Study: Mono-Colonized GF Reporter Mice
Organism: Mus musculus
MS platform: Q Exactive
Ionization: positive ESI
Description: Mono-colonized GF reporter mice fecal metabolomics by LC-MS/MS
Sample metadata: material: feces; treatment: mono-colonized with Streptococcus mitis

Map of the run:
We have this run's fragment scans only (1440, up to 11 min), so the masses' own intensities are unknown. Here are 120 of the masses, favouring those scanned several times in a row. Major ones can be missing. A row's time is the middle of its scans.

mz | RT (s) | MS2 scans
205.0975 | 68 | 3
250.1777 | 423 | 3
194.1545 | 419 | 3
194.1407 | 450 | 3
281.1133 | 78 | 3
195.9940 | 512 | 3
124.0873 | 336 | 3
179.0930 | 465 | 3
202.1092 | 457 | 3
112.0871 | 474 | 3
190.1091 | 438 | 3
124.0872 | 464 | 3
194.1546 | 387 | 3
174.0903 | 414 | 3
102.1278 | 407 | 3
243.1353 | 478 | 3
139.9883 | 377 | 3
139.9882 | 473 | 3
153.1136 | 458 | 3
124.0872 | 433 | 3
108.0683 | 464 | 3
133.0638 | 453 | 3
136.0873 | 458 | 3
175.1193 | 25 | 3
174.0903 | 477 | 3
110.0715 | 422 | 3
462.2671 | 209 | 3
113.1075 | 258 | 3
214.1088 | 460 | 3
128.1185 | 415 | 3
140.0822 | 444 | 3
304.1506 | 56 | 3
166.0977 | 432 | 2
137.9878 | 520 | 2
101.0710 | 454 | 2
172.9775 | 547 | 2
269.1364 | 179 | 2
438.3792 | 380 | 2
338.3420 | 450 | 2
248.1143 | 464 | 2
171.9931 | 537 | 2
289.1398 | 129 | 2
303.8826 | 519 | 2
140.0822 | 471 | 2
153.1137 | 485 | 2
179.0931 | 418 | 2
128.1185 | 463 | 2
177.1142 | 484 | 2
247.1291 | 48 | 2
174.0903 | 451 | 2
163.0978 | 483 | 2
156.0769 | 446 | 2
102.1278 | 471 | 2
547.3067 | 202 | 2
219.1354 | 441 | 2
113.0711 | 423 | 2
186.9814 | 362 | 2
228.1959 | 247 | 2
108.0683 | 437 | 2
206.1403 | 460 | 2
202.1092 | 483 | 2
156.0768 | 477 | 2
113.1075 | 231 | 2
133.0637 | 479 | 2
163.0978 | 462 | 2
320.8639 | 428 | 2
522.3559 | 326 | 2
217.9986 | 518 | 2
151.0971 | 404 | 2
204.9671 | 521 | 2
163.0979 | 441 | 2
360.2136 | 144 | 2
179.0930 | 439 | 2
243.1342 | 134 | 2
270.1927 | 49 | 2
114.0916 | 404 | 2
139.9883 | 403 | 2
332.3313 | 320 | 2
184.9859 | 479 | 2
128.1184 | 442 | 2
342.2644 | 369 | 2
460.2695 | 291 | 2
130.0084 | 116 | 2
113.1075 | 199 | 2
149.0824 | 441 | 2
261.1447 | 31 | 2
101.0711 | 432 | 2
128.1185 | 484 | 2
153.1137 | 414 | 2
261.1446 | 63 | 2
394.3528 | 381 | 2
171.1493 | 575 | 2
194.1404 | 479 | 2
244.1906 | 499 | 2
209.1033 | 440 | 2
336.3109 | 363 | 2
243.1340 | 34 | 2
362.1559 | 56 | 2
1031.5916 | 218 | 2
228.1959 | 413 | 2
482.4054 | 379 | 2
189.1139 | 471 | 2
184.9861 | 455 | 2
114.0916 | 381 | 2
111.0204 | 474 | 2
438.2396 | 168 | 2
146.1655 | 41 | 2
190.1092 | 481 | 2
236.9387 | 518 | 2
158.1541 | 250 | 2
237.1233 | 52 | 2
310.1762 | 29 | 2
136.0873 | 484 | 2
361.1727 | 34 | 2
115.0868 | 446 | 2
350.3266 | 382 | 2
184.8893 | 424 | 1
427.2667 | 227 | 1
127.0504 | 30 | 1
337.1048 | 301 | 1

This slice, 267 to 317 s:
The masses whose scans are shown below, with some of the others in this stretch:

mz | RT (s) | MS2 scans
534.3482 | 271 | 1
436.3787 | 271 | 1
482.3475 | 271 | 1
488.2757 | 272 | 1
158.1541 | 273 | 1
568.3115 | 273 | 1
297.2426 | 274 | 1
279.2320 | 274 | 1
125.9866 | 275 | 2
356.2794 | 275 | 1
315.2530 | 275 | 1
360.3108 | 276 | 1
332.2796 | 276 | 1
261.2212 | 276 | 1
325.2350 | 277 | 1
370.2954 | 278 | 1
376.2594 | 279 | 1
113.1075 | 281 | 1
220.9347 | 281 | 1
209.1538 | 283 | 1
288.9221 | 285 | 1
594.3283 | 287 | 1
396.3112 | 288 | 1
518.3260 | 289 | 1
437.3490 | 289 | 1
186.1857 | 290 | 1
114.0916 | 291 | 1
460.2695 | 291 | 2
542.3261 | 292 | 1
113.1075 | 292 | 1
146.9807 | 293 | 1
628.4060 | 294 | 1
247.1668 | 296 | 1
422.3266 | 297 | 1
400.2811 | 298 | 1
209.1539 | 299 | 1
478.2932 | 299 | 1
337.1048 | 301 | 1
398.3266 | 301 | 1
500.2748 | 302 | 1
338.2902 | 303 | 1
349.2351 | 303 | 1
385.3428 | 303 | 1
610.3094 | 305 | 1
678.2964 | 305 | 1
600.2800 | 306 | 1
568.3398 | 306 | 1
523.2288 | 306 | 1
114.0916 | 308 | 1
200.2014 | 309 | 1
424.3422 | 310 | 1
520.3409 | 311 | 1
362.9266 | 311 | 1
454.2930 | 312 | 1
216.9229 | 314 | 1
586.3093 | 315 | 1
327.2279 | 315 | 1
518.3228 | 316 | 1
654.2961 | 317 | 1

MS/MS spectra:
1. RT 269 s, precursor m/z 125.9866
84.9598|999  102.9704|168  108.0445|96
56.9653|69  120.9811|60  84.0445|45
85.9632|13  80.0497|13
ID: Probably not a sample metabolite as such: calcium adduct ion, CaC3H4NO2+.

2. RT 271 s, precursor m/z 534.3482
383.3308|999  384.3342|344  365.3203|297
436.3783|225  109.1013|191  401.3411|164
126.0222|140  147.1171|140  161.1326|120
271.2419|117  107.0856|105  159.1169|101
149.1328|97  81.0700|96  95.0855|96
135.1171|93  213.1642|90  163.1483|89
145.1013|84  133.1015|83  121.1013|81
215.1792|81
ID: Low-mass fragments fit 161.1326 C12H17+, 159.1169 C12H15+, 147.1171 C11H15+, 109.1013 C8H13+, 107.0856 C8H11+.

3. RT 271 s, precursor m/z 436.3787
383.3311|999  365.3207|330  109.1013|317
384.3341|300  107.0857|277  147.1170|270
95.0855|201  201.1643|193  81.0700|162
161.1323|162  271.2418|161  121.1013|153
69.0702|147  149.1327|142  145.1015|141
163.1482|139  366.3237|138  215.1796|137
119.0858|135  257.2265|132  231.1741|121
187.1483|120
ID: Assigned ions: 383.3311 C27H43O+, 365.3207 C27H41+, 109.1013 C8H13+, 107.0857 C8H11+. Composition C27H50NO3+; not identified further. Likely class: Steroids and steroid derivatives.
Ranked candidates for C27H46O3 [M+NH4]+:
16% CC(C)=CCCC(C)C1CCC2C3C(O)CC4CC(O)CCC4(C)C3CC(O)C12C
84% something else

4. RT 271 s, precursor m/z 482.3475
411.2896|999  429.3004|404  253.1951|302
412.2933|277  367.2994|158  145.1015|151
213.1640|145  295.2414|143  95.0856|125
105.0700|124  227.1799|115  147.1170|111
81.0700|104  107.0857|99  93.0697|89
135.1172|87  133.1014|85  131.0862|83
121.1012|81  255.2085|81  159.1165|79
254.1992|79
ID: Peaks explained: 429.3004 C27H41O4+, 411.2896 C27H39O3+, 253.1951 C19H25+. Ion C27H48NO6+, likely [M+NH4]+ of C27H44O6; structure open. Likely class: Steroids and steroid derivatives.

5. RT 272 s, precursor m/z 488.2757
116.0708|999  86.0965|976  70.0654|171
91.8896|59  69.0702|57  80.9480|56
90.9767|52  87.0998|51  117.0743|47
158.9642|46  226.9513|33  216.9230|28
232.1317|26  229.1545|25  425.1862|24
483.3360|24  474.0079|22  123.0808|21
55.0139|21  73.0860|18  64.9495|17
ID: Fragment formulas: 116.0708 C5H10NO2+, 86.0965 C5H12N+. Best ion formula, uncertain: C26H38N3O6+. Likely class: Carboxylic acids and derivatives.

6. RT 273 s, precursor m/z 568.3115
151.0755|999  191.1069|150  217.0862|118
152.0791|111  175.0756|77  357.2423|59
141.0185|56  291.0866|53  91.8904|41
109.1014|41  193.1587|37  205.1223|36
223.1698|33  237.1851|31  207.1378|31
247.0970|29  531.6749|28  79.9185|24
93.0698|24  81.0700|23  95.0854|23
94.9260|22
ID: Peaks explained: 217.0862 C13H13O3+, 191.1069 C12H15O2+, 175.0756 C11H11O2+, 151.0755 C9H11O2+. Ion C29H46NO10+, likely [M+NH4]+ of C29H42O10; structure open.

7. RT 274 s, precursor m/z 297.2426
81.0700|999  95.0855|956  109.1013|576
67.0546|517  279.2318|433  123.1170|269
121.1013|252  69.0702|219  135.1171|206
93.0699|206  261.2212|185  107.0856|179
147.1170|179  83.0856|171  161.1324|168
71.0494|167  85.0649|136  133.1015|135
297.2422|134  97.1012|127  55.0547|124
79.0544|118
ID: Peaks explained: 95.0855 C7H11+, 81.0700 C6H9+. Composition C18H33O3+; not identified further.

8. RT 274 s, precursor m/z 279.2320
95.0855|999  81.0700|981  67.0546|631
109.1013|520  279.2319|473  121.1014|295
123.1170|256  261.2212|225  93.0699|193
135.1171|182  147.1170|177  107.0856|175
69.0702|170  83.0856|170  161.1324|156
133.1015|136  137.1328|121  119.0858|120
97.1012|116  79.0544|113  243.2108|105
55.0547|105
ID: Fragment formulas: 95.0855 C7H11+, 81.0700 C6H9+. Composition C18H31O2+; not identified further. Likely class: Fatty Acyls. May be an in-source fragment.

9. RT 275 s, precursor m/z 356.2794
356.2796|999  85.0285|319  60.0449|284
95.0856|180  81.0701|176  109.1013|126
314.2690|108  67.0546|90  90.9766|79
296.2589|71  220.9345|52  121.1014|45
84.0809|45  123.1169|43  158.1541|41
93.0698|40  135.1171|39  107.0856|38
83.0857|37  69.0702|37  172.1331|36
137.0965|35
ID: Fragment formulas: 85.0285 C4H5O2+, 60.0449 C2H6NO+. Composition C20H38NO4+; not identified further.

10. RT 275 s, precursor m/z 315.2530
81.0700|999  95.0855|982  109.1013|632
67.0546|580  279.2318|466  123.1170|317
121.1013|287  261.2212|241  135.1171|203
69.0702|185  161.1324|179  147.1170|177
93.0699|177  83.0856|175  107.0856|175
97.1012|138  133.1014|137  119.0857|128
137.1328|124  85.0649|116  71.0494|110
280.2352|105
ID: Peaks explained: 95.0855 C7H11+, 81.0700 C6H9+. Ion C18H35O4+, likely [M+H]+ of C18H34O4; structure open.
Ranked candidates for C18H34O4 [M+H]+:
10% 18-hydroxy-(9,10)-epoxy-octadecanoate, O=C(O)CCCCCCCC1OC1CCCCCCCCO
90% something else

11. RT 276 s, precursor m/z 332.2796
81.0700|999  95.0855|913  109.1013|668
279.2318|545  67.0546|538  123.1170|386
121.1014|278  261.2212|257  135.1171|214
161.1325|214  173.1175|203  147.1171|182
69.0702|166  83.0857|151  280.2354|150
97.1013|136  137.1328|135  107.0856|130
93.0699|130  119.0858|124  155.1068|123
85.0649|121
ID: Appears at about the same time as scan 10, and the two masses fit one molecule, C18H34O4, as [M+H]+ there and [M+NH4]+ here. So this ion is probably C18H38NO4+.

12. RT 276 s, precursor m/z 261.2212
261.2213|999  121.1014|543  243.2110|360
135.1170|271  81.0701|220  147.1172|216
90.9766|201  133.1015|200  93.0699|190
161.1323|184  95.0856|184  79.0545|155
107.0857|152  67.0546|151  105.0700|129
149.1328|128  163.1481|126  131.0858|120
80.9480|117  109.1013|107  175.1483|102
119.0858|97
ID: Fragment formulas: 243.2110 C18H27+, 121.1014 C9H13+. Composition C18H29O+; not identified further. Likely class: Fatty Acyls.

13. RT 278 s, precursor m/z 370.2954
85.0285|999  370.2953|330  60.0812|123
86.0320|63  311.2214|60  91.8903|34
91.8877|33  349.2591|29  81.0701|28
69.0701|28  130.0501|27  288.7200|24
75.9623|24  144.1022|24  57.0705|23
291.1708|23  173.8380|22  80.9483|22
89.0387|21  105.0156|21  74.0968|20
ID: Fragment formulas: 311.2214 C18H31O4+, 85.0285 C4H5O2+, 60.0812 C3H10N+. Fragments are those of a acylcarnitine. Mass fits CAR 14:1, C21H39NO4, as [M+H]+.

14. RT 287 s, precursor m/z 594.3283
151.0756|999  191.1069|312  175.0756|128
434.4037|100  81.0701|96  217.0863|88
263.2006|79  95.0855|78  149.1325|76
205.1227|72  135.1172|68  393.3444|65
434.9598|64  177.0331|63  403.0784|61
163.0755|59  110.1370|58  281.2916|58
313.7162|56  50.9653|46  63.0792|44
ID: Assigned ions: 263.2006 C17H27O2+, 217.0863 C13H13O3+, 191.1069 C12H15O2+, 175.0756 C11H11O2+, 151.0756 C9H11O2+, 81.0701 C6H9+. Ion C31H48NO10+, likely [M+NH4]+ of C31H44O10; structure open.

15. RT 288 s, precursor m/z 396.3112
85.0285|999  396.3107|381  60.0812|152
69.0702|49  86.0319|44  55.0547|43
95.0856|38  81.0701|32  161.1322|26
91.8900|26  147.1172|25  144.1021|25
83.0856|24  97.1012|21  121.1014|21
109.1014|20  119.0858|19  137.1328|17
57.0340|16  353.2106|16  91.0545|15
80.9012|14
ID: Assigned product ions: 85.0285 C4H5O2+, 60.0812 C3H10N+. Composition C23H42NO4+; not identified further. Likely class: Fatty Acyls.

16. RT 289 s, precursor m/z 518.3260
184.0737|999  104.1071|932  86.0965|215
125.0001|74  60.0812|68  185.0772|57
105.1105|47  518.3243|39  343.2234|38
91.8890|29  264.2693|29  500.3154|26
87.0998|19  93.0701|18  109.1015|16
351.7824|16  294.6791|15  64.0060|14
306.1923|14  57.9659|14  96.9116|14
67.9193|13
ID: Peaks explained: 184.0737 C5H15NO4P+, 104.1071 C5H14NO+, 86.0965 C5H12N+. [M+H]+ of LPC 18:3, C26H48NO7P (rule-based lipid annotation).

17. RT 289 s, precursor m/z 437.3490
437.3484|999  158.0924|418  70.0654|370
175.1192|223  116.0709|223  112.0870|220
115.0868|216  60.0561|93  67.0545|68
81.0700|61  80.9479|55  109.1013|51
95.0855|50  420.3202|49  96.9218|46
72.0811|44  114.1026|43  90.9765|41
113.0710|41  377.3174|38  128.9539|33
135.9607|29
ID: Assigned product ions: 175.1192 C6H15N4O2+, 158.0924 C6H12N3O2+, 70.0654 C4H8N+. Ion C24H45N4O3+, likely [M+H]+ of C24H44N4O3; structure open. Likely class: Carboxylic acids and derivatives.

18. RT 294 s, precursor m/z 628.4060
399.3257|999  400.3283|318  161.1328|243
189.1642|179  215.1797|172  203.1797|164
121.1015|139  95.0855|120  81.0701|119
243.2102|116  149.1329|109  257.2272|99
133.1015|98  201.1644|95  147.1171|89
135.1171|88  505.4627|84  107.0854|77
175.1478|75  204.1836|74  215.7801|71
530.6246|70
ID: Ion C33H58NO10+, likely [M+NH4]+ of C33H54O10; structure open. Likely class: Steroids and steroid derivatives.

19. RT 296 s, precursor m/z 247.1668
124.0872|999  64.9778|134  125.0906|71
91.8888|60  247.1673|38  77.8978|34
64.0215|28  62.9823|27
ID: Composition C12H19N6+; not identified further.

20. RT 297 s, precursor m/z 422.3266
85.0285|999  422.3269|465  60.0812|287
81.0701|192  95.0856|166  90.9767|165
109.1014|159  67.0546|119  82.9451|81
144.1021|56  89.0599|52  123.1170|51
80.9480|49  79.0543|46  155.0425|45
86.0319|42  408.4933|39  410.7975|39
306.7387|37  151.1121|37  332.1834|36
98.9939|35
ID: Peaks explained: 85.0285 C4H5O2+, 60.0812 C3H10N+. Composition C25H44NO4+; not identified further.

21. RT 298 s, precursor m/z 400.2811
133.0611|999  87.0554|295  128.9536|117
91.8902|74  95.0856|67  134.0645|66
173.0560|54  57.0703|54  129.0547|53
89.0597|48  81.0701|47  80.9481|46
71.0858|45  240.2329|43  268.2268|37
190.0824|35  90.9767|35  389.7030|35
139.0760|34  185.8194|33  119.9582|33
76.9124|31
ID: Ion C20H38N3O5+, likely [M+H]+ of C20H37N3O5; structure open. Likely class: Carboxylic acids and derivatives.
Ranked candidates for C20H37N3O5 [M+H]+:
44% CCCCCCCCCCCCCC(=O)NCC(=O)NC(CC(N)=O)C(=O)O
6% CCCCCCCCCCCCCC(=O)NC(CC(N)=O)C(=O)NCC(=O)O (in silico)
50% something else

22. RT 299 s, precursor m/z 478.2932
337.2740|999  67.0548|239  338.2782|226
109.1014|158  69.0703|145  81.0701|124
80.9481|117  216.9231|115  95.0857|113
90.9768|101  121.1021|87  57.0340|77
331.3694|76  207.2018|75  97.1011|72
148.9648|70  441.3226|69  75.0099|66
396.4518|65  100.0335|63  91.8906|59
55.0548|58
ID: Fragments: 337.2740 C21H37O3+, 67.0548 C5H7+. [M+H]+ of LPE 18:2, C23H44NO7P (rule-based lipid annotation). The chain is known only by its carbons and double bonds.

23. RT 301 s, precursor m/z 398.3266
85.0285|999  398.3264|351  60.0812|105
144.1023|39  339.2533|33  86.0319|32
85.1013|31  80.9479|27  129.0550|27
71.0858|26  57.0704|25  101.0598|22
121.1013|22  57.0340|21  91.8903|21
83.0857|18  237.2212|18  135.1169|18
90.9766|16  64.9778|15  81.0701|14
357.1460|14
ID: Assigned product ions: 85.0285 C4H5O2+, 60.0812 C3H10N+. Fragments are those of a acylcarnitine. Mass fits CAR 16:1, C23H43NO4, as [M+H]+.

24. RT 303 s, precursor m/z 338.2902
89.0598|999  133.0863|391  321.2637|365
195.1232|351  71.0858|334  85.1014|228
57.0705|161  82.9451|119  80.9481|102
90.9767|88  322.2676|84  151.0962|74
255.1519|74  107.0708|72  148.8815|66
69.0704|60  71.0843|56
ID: Assigned product ions: 321.2637 C17H37O5+, 195.1232 C8H19O5+, 71.0858 C5H11+. Ion C17H40NO5+, likely [M+NH4]+ of C17H36O5; structure open. Likely class: Organooxygen compounds.
Ranked candidates for C17H36O5 [M+NH4]+:
29% 2-[2-[2-(2-nonoxyethoxy)ethoxy]ethoxy]ethanol, CCCCCCCCCOCCOCCOCCOCCO
18% 2-[2-[2-[2-(7-methyloctoxy)ethoxy]ethoxy]ethoxy]ethanol, CC(C)CCCCCCOCCOCCOCCOCCO
9% 2-[2-[2-[2-(6-methyloctoxy)ethoxy]ethoxy]ethoxy]ethanol, CCC(C)CCCCCOCCOCCOCCOCCO
44% something else

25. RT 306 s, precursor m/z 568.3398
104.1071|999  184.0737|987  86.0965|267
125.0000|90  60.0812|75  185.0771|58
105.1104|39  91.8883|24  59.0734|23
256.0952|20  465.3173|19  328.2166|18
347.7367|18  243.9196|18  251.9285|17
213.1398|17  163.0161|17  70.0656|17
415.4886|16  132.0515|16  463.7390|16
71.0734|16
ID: Fragments: 184.0737 C5H15NO4P+, 125.0000 C2H6O4P+, 104.1071 C5H14NO+, 86.0965 C5H12N+. Lipid: LPC 22:6 (C30H50NO7P, [M+H]+).

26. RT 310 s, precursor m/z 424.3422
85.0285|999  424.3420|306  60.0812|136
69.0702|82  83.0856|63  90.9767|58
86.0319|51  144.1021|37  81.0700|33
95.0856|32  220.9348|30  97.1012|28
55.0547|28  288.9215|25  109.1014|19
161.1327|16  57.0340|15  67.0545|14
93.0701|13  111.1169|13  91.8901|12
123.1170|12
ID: Peaks explained: 85.0285 C4H5O2+, 83.0856 C6H11+, 69.0702 C5H9+, 60.0812 C3H10N+. Composition C25H46NO4+; not identified further. Likely class: Fatty Acyls.

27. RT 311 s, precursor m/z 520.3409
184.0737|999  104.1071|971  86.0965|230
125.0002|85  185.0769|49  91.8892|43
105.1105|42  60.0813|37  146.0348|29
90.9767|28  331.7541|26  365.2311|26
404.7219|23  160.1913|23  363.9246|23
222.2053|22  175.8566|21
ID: Assigned product ions: 184.0737 C5H15NO4P+, 104.1071 C5H14NO+, 86.0965 C5H12N+. lysophosphatidylcholine; LPC 18:2; C26H50NO7P; [M+H]+.

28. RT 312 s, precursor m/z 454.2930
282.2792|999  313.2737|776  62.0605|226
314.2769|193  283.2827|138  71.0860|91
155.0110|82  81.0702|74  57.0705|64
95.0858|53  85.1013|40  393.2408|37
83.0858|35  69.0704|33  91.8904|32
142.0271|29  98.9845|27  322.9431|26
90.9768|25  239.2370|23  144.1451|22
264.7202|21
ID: Fragments: 313.2737 C19H37O3+, 282.2792 C18H36NO+. Level 3: LPE 16:0 | C21H44NO7P | [M+H]+.

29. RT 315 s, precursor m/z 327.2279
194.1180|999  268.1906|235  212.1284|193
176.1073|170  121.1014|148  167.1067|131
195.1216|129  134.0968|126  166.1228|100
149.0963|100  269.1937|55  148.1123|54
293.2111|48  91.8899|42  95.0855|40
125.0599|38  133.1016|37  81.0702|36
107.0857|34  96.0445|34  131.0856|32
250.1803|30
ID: Fragment formulas: 268.1906 C15H26NO3+, 212.1284 C11H18NO3+, 194.1180 C11H16NO2+, 176.1073 C11H14NO+, 167.1067 C10H15O2+, 121.1014 C9H13+. Ion C17H31N2O4+, likely [M+NH4]+ of C17H27NO4; structure open.

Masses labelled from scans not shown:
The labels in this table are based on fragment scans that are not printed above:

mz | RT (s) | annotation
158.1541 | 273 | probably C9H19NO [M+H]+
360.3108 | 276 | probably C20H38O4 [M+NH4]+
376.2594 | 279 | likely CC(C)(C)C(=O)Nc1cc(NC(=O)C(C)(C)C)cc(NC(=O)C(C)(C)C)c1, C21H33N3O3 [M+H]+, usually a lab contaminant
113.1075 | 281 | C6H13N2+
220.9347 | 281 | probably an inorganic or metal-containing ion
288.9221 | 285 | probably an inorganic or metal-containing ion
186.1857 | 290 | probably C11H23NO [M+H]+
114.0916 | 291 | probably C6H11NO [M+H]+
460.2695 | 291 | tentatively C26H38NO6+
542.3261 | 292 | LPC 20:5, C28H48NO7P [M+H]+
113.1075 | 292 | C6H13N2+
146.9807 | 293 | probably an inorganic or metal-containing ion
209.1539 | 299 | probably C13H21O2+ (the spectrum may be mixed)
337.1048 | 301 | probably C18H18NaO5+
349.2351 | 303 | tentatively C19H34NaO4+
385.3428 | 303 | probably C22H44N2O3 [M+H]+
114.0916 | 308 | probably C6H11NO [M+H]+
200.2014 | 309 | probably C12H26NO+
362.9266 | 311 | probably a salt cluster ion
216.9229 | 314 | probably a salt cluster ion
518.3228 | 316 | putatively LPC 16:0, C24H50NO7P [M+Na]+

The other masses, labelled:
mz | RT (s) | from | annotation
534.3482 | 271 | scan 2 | unknown
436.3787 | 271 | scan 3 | C27H50NO3+
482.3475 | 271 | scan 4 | probably C27H44O6 [M+NH4]+
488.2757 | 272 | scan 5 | tentatively C26H38N3O6+
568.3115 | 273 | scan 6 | probably C29H42O10 [M+NH4]+
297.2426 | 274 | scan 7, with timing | probably [M+H-H2O]+ of the molecule that gives 315.2530 (C18H34O4)
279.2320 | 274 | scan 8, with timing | probably [M+H-2H2O]+ of the molecule that gives 315.2530 (C18H34O4)
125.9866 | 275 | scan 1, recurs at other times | probably a calcium adduct ion (perhaps background, or a peak's tail)
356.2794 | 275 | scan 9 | C20H38NO4+
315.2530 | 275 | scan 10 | probably C18H34O4 [M+H]+
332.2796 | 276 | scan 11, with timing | probably [M+NH4]+ of the molecule that gives 315.2530 (C18H34O4)
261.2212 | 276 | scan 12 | C18H29O+
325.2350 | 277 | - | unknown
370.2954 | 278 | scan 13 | CAR 14:1, C21H39NO4 [M+H]+
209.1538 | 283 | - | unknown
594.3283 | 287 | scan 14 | probably C31H44O10 [M+NH4]+
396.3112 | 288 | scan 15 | C23H42NO4+
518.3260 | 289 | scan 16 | LPC 18:3, C26H48NO7P [M+H]+
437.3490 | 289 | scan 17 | probably C24H44N4O3 [M+H]+
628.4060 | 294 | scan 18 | probably C33H54O10 [M+NH4]+
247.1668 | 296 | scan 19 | C12H19N6+
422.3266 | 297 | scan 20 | C25H44NO4+
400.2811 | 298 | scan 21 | probably C20H37N3O5 [M+H]+
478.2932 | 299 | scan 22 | LPE 18:2, C23H44NO7P [M+H]+
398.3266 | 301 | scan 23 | CAR 16:1, C23H43NO4 [M+H]+
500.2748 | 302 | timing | probably [M+Na]+ of the molecule that gives 478.2932 (LPE 18:2)
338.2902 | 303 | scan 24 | probably C17H36O5 [M+NH4]+
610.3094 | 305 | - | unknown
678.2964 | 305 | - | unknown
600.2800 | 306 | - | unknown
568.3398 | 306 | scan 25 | LPC 22:6, C30H50NO7P [M+H]+
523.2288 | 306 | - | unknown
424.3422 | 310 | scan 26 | C25H46NO4+
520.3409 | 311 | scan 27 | LPC 18:2, C26H50NO7P [M+H]+
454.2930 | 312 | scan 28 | LPE 16:0, C21H44NO7P [M+H]+
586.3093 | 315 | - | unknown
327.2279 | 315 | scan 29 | probably C17H27NO4 [M+NH4]+
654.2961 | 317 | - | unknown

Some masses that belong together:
- At 275 s, 4 masses probably come from one molecule, C18H34O4: 315.2530 [M+H]+, 332.2796 [M+NH4]+, 297.2426 [M+H-H2O]+ and 279.2320 [M+H-2H2O]+.
- At 299 s, 2 masses probably come from one molecule, LPE 18:2 (C23H44NO7P): 478.2932 [M+H]+ and 500.2748 [M+Na]+.